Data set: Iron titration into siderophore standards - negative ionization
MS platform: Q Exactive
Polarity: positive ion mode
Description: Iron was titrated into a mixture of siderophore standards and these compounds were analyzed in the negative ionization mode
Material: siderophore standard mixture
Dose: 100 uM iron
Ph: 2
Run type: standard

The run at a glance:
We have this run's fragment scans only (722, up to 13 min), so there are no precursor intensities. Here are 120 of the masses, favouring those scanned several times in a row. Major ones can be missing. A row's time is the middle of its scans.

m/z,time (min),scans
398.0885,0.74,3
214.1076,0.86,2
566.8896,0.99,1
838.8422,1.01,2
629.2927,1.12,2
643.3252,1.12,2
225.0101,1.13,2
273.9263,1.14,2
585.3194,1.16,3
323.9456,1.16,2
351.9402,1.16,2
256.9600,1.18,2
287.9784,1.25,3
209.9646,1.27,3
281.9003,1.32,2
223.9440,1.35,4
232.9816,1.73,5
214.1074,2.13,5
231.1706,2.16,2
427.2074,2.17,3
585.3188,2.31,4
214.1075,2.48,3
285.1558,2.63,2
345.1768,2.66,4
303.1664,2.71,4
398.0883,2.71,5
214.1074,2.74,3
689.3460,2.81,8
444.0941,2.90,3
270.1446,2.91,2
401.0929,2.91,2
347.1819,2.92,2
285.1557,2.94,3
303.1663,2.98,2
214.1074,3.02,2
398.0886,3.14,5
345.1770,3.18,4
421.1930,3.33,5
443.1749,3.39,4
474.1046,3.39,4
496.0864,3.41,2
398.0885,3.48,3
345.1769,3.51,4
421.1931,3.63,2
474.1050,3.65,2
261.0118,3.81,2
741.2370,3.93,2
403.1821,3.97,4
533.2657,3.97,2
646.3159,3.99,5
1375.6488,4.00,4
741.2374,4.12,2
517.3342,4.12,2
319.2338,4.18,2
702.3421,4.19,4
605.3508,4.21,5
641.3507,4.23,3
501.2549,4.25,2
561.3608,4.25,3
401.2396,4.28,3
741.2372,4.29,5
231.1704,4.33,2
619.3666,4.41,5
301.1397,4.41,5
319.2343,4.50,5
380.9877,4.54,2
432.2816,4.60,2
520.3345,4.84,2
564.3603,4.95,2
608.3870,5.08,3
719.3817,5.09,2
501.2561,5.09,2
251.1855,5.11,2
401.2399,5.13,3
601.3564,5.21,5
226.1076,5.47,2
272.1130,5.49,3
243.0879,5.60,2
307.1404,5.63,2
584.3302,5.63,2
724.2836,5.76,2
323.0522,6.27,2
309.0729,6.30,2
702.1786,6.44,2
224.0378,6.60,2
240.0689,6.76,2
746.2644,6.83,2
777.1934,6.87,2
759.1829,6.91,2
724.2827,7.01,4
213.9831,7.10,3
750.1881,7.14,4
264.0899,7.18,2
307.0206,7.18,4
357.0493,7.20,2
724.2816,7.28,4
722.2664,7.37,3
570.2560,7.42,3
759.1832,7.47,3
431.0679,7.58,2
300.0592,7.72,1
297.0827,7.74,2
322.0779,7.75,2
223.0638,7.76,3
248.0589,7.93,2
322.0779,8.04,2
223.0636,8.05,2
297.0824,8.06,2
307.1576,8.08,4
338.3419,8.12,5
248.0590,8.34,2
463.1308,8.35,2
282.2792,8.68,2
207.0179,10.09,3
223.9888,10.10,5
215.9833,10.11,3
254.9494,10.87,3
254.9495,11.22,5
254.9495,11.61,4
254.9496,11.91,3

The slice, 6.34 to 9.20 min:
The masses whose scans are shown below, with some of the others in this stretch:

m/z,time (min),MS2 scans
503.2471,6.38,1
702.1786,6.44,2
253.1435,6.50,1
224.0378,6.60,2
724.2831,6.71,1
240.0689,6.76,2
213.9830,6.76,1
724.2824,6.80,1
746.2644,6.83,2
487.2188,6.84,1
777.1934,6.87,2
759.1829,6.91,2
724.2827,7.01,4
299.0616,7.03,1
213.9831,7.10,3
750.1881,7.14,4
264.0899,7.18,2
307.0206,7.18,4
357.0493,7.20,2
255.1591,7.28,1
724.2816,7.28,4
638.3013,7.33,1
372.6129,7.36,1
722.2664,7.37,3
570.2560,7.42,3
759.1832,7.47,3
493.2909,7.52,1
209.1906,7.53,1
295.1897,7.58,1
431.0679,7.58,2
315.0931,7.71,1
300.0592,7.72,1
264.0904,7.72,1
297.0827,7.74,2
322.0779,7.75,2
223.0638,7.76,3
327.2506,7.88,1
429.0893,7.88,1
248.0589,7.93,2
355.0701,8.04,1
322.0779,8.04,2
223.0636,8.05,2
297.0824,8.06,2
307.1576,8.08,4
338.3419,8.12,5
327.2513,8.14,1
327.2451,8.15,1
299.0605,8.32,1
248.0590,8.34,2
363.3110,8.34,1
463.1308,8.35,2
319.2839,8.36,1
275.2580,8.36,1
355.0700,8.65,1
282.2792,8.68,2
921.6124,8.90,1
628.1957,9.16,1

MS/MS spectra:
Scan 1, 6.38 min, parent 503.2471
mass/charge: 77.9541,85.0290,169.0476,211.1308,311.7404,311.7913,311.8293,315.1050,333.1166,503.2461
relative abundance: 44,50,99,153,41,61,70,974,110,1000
C22H40NaO11+; most likely C22H40O11 as [M+Na]+. No structure assigned. Estimated probability 0.96. Class: Fatty Acyls.
Chance of each structure for C22H40O11 [M+Na]+: CCCCCCCC(CC(=O)O)OC1OC(C)C(O)C(OC2OC(C)C(O)C(O)C2O)C1O 0.13 | CCCCCCCC(CC(=O)O)OC1OC(C)C(O)C(O)C1OC1OC(C)C(O)C(O)C1O 0.12 | other 0.75
Annotated peaks: 85.0290: C4H5O2+ | 169.0476: C6H10NaO4+ | 211.1308: C10H20NaO3+ | 315.1050: C12H20NaO8+ loss of C10H20O3 | 333.1166: C12H22NaO9+ loss of C10H18O2 | 503.2461: C22H40NaO11+ (precursor)

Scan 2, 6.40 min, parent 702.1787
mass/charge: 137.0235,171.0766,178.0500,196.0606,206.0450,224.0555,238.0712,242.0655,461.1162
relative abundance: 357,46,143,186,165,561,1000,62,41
C31H32N3O16+; most likely C31H31N3O16 as [M+H]+. No structure assigned. Estimated probability 0.97. Class: Benzene and substituted derivatives.
Chance of each structure for C31H31N3O16 [M+H]+: COC(=O)C(COC(=O)C(COC(=O)C(CO)NC(=O)c1cccc(O)c1O)NC(=O)c1cccc(O)c1O)NC(=O)c1cccc(O)c1O (in silico) 0.22 | other 0.78
Annotated peaks: 137.0235: C7H5O3+ | 171.0766: C7H11N2O3+ | 178.0500: C9H8NO3+ | 196.0606: C9H10NO4+ | 206.0450: C10H8NO4+ | 224.0555: C10H10NO5+ | 238.0712: C11H12NO5+ | 242.0655: C10H12NO6+

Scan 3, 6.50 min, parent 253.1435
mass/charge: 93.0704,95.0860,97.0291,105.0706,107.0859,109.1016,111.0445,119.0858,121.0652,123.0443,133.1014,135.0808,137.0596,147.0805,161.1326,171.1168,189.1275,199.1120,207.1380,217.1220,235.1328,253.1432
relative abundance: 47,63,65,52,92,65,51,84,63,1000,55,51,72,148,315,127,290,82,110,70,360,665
C14H21O4+; most likely C14H20O4 as [M+H]+. No structure assigned. Estimated probability 0.82.
Annotated peaks: 93.0704: C7H9+ loss of C7H12O4 | 95.0860: C7H11+ loss of C7H10O4 | 97.0291: C5H5O2+ loss of C9H16O2 | 105.0706: C8H9+ loss of C6H12O4 | 107.0859: C8H11+ loss of C6H10O4 | 109.1016: C8H13+ loss of C6H8O4 | 111.0445: C6H7O2+ loss of C8H14O2 | 119.0858: C9H11+ loss of C5H10O4 | 121.0652: C8H9O+ loss of C6H12O3 | 123.0443: C7H7O2+ loss of C7H14O2 | 133.1014: C10H13+ loss of C4H8O4 | 135.0808: C9H11O+ loss of C5H10O3 | 137.0596: C8H9O2+ loss of C6H12O2 | 147.0805: C10H11O+ loss of C4H10O3 | 161.1326: C12H17+ loss of C2H4O4 | 171.1168: C13H15+ | 189.1275: C13H17O+ loss of CH2O2 + H2O | 199.1120: C14H15O+ loss of 3 H2O | 207.1380: C13H19O2+ loss of CH2O2 | 217.1220: C14H17O2+ loss of 2 H2O | 235.1328: C14H19O3+ loss of H2O | 253.1432: C14H21O4+ (precursor)

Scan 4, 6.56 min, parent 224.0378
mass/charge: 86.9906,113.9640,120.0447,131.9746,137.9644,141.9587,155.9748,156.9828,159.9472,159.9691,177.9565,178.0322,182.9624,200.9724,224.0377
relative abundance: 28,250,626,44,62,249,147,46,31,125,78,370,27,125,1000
C10H9NO3S, seen as [M+H]+; assigned to Dihydroaeruginoic acid, O=C(O)C1CSC(c2ccccc2O)=N1. Estimated probability 0.90. Class: Carboxylic acids and derivatives.
Chance of each structure for C10H9NO3S [M+H]+: Dihydroaeruginoic acid, O=C(O)C1CSC(c2ccccc2O)=N1 0.90 | other 0.10
Annotated peaks: 86.9906: C3H3OS+ loss of C7H7NO2 | 113.9640: C3NO2S+ loss of C7H10O | 120.0447: C7H6NO+ loss of C3H4O2S | 131.9746: C3H2NO3S+ loss of C7H8 | 141.9587: C4NO3S+ loss of C6H10 | 178.0322: C9H8NOS+ loss of CH2O2 | 224.0377: C10H10NO3S+ (precursor)

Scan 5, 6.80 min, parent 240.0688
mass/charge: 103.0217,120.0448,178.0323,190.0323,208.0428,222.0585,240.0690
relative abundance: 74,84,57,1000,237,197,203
C11H14NO3S+; most likely C11H13NO3S as [M+H]+. No structure assigned. Estimated probability 0.97.
Chance of each structure for C11H13NO3S [M+H]+: COC(O)C1CSC(c2ccccc2O)=N1 (in silico) 0.09 | COCC1(O)CSC(c2ccccc2O)=N1 (in silico) 0.04 | COC1(CO)CSC(c2ccccc2O)=N1 (in silico) 0.03 | COC1SC(c2ccccc2O)=NC1CO (in silico) 0.03 | other 0.81
Annotated peaks: 103.0217: C4H7OS+ loss of C7H7NO2 | 120.0448: C7H6NO+ loss of C4H8O2S | 178.0323: C9H8NOS+ loss of C2H6O2 | 190.0323: C10H8NOS+ | 208.0428: C10H10NO2S+ loss of CH4O | 222.0585: C11H12NO2S+ loss of H2O | 240.0690: C11H14NO3S+ (precursor)

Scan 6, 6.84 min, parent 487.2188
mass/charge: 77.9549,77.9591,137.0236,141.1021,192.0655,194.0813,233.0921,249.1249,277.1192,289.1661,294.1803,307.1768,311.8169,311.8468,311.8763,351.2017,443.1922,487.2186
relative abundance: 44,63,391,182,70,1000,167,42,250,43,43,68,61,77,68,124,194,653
C24H31N4O7+; most likely C24H30N4O7 as [M+H]+. No structure assigned. Estimated probability 0.95. Class: Benzene and substituted derivatives.
Chance of each structure: CC1OC(c2cccc(O)c2O)=NC1C(=O)NCCCNCCCNC(=O)c1cccc(O)c1O as [M+H]+ (in silico) 0.19 | CC(O)C(NC(=O)c1cccc(O)c1O)C(=O)NCCCNCCCNC(=O)c1cccc(O)c1O as [M+H-H2O]+ 0.06 | other 0.75
Annotated peaks: 137.0236: C7H5O3+ | 141.1021: C7H13N2O+ | 192.0655: C10H10NO3+ | 194.0813: C10H12NO3+ | 233.0921: C12H13N2O3+ | 249.1249: C13H17N2O3+ | 277.1192: C14H17N2O4+ | 351.2017: C17H27N4O4+ loss of C7H4O3 | 443.1922: C22H27N4O6+ loss of C2H4O | 487.2186: C24H31N4O7+ (precursor)

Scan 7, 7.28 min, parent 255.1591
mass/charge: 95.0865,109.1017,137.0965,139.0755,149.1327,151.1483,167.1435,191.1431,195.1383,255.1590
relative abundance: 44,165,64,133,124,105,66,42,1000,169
The ion is C14H23O4+. Estimated probability 0.99.
Annotated peaks: 95.0865: C7H11+ loss of C7H12O4 | 109.1017: C8H13+ loss of C6H10O4 | 137.0965: C9H13O+ loss of C5H10O3 | 139.0755: C8H11O2+ loss of C6H12O2 | 149.1327: C11H17+ loss of C3H6O4 | 151.1483: C11H19+ loss of C3H4O4 | 167.1435: C11H19O+ loss of C3H4O3 | 191.1431: C13H19O+ loss of CH2O2 + H2O | 195.1383: C12H19O2+ loss of C2H4O2 | 255.1590: C14H23O4+ (precursor)

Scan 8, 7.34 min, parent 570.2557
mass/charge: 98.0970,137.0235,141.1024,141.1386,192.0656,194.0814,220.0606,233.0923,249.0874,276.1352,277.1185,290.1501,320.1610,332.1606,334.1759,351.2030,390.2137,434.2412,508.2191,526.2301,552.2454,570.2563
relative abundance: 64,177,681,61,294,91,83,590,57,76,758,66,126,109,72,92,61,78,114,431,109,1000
The ion is C28H36N5O8+. Estimated probability 0.92.
Annotated peaks: 98.0970: C6H12N+ | 137.0235: C7H5O3+ | 141.1024: C7H13N2O+ | 141.1386: C8H17N2+ | 192.0656: C10H10NO3+ | 194.0814: C10H12NO3+ | 220.0606: C11H10NO4+ | 233.0923: C12H13N2O3+ | 249.0874: C12H13N2O4+ | 276.1352: C14H18N3O3+ | 277.1185: C14H17N2O4+ | 290.1501: C15H20N3O3+ | 320.1610: C16H22N3O4+ | 332.1606: C17H22N3O4+ | 334.1759: C17H24N3O4+ | 434.2412: C21H32N5O5+ loss of C7H4O3 | 508.2191: C26H30N5O6+ loss of C2H6O2 | 526.2301: C26H32N5O7+ loss of C2H4O | 552.2454: C28H34N5O7+ loss of H2O | 570.2563: C28H36N5O8+ (precursor)

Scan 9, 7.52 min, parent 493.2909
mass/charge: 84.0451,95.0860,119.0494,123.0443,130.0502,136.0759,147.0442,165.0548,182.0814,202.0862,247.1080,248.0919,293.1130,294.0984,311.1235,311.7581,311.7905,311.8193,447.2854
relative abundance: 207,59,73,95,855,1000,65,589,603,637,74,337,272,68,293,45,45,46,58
C26H41N2O7+; most likely C26H40N2O7 as [M+H]+. No structure assigned. Estimated probability 1.00. Class: Carboxylic acids and derivatives.
Chance of each structure for C26H40N2O7 [M+H]+: CCCCCCCCCCCC(=O)NC(CCC(=O)NC(Cc1ccc(O)cc1)C(=O)O)C(=O)O (in silico) 0.22 | other 0.78
Annotated peaks: 84.0451: C4H6NO+ | 95.0860: C7H11+ | 119.0494: C8H7O+ | 123.0443: C7H7O2+ | 130.0502: C5H8NO3+ | 136.0759: C8H10NO+ | 147.0442: C9H7O2+ | 165.0548: C9H9O3+ | 182.0814: C9H12NO3+ | 202.0862: C12H12NO2+ | 247.1080: C13H15N2O3+ | 248.0919: C13H14NO4+ | 293.1130: C14H17N2O5+ | 294.0984: C14H16NO6+ loss of C12H25NO | 311.1235: C14H19N2O6+ loss of C12H22O | 447.2854: C25H39N2O5+ loss of CH2O2

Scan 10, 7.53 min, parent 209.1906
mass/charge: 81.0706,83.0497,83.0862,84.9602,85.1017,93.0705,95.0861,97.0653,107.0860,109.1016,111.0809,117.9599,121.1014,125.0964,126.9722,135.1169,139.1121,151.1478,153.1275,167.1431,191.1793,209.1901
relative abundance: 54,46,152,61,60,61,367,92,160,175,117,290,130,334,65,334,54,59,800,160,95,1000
The ion is C14H25O+. Estimated probability 1.00.
Annotated peaks: 81.0706: C6H9+ loss of C8H16O | 83.0497: C5H7O+ loss of C9H18 | 83.0862: C6H11+ loss of C8H14O | 85.1017: C6H13+ loss of C8H12O | 93.0705: C7H9+ loss of C7H16O | 95.0861: C7H11+ loss of C7H14O | 97.0653: C6H9O+ loss of C8H16 | 107.0860: C8H11+ loss of C6H14O | 109.1016: C8H13+ loss of C6H12O | 111.0809: C7H11O+ loss of C7H14 | 121.1014: C9H13+ loss of C5H12O | 125.0964: C8H13O+ loss of C6H12 | 135.1169: C10H15+ loss of C4H10O | 139.1121: C9H15O+ loss of C5H10 | 151.1478: C11H19+ loss of C3H6O | 153.1275: C10H17O+ loss of C4H8 | 167.1431: C11H19O+ loss of C3H6 | 191.1793: C14H23+ loss of H2O | 209.1901: C14H25O+ (precursor)

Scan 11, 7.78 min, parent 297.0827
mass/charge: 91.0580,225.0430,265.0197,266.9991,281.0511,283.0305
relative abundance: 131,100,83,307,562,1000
Probably not a sample metabolite as such: iron adduct ion, FeC10H25O4S+. Estimated probability 0.68.

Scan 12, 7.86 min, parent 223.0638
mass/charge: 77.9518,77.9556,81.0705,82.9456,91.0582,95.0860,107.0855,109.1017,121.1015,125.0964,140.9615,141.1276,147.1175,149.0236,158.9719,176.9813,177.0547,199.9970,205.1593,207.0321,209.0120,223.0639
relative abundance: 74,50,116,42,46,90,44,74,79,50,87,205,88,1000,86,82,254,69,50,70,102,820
Fragments with one fitting formula: 125.0964 C8H13O+, 95.0860 C7H11+, 81.0705 C6H9+. No confident formula. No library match.

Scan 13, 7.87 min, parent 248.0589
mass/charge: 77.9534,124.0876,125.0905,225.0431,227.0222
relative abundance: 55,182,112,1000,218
Reads as siloxane background ion. Estimated probability 0.95.

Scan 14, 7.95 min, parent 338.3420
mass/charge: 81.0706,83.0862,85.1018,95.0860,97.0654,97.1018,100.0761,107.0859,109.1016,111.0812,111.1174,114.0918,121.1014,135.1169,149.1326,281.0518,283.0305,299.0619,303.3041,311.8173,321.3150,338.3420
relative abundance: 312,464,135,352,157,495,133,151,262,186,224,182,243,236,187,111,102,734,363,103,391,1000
Neutral losses: NH3 to 321.3150, H2O + NH3 to 303.3041. Fragments with one fitting formula: 135.1169 C10H15+, 121.1014 C9H13+, 114.0918 C6H12NO+, 111.1174 C8H15+, 111.0812 C7H11O+, 109.1016 C8H13+, 107.0859 C8H11+, 100.0761 C5H10NO+, 97.1018 C7H13+, 97.0654 C6H9O+, 95.0860 C7H11+, 85.1018 C6H13+, 83.0862 C6H11+, 81.0706 C6H9+. No confident formula. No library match.

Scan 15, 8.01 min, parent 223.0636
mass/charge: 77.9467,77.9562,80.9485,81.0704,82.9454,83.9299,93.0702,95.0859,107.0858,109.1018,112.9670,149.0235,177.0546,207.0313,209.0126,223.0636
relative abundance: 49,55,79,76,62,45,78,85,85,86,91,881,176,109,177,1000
Fragments with one fitting formula: 107.0858 C8H11+, 95.0859 C7H11+, 93.0702 C7H9+, 81.0704 C6H9+. No confident formula. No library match.

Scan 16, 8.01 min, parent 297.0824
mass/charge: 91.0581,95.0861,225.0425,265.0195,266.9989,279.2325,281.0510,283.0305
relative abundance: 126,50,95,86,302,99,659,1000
Probably not a sample metabolite as such: iron adduct ion, FeC10H25O4S+. Estimated probability 0.68.

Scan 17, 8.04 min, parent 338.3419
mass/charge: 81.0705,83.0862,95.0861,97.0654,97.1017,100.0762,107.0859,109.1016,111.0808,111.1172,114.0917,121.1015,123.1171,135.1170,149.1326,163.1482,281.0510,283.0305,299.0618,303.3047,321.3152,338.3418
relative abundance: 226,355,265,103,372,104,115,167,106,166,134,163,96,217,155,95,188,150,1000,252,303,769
Neutral losses: NH3 to 321.3152, H2O + NH3 to 303.3047. Fragments with one fitting formula: 135.1170 C10H15+, 123.1171 C9H15+, 121.1015 C9H13+, 114.0917 C6H12NO+, 111.1172 C8H15+, 111.0808 C7H11O+, 109.1016 C8H13+, 107.0859 C8H11+, 100.0762 C5H10NO+, 97.1017 C7H13+, 97.0654 C6H9O+, 95.0861 C7H11+, 83.0862 C6H11+, 81.0705 C6H9+. No confident formula. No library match.

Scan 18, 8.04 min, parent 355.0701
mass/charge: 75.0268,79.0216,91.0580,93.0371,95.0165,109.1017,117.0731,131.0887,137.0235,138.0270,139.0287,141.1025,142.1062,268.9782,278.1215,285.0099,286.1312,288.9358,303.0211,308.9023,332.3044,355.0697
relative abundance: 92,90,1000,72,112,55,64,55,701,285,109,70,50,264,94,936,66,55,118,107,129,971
Fragments with one fitting formula: 141.1025 C7H13N2O+, 109.1017 C8H13+. No confident formula. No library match.

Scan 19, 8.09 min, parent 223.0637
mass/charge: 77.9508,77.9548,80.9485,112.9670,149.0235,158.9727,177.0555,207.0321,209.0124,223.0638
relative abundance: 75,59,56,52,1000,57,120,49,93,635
Probably not a sample metabolite as such: calcium adduct ion, CaC10H15O3+. Estimated probability 0.57.

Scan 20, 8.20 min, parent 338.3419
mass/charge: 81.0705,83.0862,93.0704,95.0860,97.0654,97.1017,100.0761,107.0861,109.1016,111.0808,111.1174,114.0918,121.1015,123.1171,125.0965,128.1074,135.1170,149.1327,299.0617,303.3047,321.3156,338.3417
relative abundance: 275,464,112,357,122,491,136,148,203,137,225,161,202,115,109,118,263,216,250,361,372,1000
C22H44NO+; most likely C22H43NO as [M+H]+. No structure assigned. Estimated probability 0.95. Class: Fatty Acyls.
Annotated peaks: 81.0705: C6H9+ | 83.0862: C6H11+ | 93.0704: C7H9+ | 95.0860: C7H11+ | 97.0654: C6H9O+ | 97.1017: C7H13+ | 100.0761: C5H10NO+ | 107.0861: C8H11+ | 109.1016: C8H13+ | 111.0808: C7H11O+ | 111.1174: C8H15+ | 114.0918: C6H12NO+ | 121.1015: C9H13+ | 123.1171: C9H15+ | 125.0965: C8H13O+ | 128.1074: C7H14NO+ | 135.1170: C10H15+ | 149.1327: C11H17+ | 303.3047: C22H39+ loss of H2O + NH3 | 321.3156: C22H41O+ loss of NH3 | 338.3417: C22H44NO+ (precursor)

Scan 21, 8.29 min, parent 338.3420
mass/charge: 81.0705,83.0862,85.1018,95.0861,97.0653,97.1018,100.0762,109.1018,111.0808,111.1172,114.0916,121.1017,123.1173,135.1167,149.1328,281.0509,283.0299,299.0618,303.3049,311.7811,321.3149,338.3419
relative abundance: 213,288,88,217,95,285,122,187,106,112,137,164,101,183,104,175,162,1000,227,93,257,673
Neutral losses: NH3 to 321.3149, H2O + NH3 to 303.3049. Fragments with one fitting formula: 135.1167 C10H15+, 123.1173 C9H15+, 121.1017 C9H13+, 114.0916 C6H12NO+, 111.1172 C8H15+, 111.0808 C7H11O+, 109.1018 C8H13+, 100.0762 C5H10NO+, 97.1018 C7H13+, 97.0653 C6H9O+, 95.0861 C7H11+, 85.1018 C6H13+, 83.0862 C6H11+, 81.0705 C6H9+. No confident formula. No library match.

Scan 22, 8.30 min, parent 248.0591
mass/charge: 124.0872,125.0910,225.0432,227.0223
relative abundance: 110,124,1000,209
Reads as siloxane background ion. Estimated probability 0.95.

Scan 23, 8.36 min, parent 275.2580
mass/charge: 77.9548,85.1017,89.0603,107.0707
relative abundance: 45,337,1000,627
Likely 2-(2-dodecoxyethoxy)ethanol, CCCCCCCCCCCCOCCOCCO or a close isomer (C16H34O3, [M+H]+). Estimated probability 0.76. Class: Organooxygen compounds.
Annotated peaks: 85.1017: C6H13+ loss of C10H22O3 | 107.0707: C4H11O3+ loss of C12H24

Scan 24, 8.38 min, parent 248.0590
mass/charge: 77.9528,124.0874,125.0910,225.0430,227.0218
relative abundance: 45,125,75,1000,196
Reads as siloxane background ion. Estimated probability 0.95.

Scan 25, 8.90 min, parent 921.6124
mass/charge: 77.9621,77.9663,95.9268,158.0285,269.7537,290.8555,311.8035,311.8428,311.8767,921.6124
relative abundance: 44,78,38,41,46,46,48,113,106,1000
Ion formula probably C46H90NaO16+. This ion alone may not settle the call.

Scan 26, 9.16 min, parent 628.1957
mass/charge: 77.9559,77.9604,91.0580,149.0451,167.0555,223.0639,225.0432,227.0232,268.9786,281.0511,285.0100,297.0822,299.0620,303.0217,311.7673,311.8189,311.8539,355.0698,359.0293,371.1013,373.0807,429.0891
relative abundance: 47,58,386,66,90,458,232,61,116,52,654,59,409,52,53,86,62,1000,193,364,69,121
Reads as siloxane background ion. Estimated probability 0.95.

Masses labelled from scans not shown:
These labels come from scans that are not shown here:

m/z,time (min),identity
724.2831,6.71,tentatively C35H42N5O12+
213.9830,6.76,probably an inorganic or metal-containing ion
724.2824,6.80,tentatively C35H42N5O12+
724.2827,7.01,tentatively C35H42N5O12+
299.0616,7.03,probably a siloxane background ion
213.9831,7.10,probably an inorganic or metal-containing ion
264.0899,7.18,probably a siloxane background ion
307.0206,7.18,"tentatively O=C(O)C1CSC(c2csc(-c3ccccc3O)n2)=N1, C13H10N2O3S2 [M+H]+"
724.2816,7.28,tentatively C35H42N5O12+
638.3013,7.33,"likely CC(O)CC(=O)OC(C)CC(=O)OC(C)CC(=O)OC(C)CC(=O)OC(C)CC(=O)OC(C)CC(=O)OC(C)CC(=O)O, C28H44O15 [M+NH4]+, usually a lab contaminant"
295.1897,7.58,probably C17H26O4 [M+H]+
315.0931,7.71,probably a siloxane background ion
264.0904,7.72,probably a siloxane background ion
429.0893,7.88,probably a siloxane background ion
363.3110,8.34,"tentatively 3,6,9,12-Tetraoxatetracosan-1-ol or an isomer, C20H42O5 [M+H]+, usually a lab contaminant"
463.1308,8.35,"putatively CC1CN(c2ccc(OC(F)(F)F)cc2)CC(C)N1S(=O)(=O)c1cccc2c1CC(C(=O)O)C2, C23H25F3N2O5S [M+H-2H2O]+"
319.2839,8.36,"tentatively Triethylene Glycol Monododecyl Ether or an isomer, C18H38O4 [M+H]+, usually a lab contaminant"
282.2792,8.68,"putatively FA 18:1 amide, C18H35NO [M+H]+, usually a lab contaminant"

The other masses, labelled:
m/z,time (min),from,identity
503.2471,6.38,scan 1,probably C22H40O11 [M+Na]+
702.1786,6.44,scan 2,probably C31H31N3O16 [M+H]+
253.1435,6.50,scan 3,probably C14H20O4 [M+H]+
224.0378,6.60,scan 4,"Dihydroaeruginoic acid, C10H9NO3S [M+H]+"
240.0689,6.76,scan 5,probably C11H13NO3S [M+H]+
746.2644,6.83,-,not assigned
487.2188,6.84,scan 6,probably C24H30N4O7 [M+H]+
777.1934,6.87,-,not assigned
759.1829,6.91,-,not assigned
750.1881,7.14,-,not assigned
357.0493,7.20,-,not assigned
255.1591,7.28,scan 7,C14H23O4+
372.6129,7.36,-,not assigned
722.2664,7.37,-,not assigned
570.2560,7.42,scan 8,C28H36N5O8+
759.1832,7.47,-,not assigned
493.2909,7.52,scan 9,probably C26H40N2O7 [M+H]+
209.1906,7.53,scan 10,C14H25O+
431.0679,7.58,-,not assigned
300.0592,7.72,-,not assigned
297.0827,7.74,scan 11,probably an iron adduct ion
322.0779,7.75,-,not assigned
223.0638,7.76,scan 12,not assigned
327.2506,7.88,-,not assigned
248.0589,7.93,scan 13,probably a siloxane background ion
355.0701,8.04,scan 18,not assigned
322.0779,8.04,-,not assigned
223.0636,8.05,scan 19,probably a calcium adduct ion
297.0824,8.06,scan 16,probably an iron adduct ion
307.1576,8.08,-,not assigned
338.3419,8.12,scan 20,probably C22H43NO [M+H]+
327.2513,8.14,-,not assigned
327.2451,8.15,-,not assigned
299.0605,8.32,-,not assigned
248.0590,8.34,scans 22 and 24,probably a siloxane background ion
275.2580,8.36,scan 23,"likely 2-(2-dodecoxyethoxy)ethanol or an isomer, C16H34O3 [M+H]+, usually a lab contaminant"
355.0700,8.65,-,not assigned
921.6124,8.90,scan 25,tentatively C46H90NaO16+
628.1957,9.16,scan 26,probably a siloxane background ion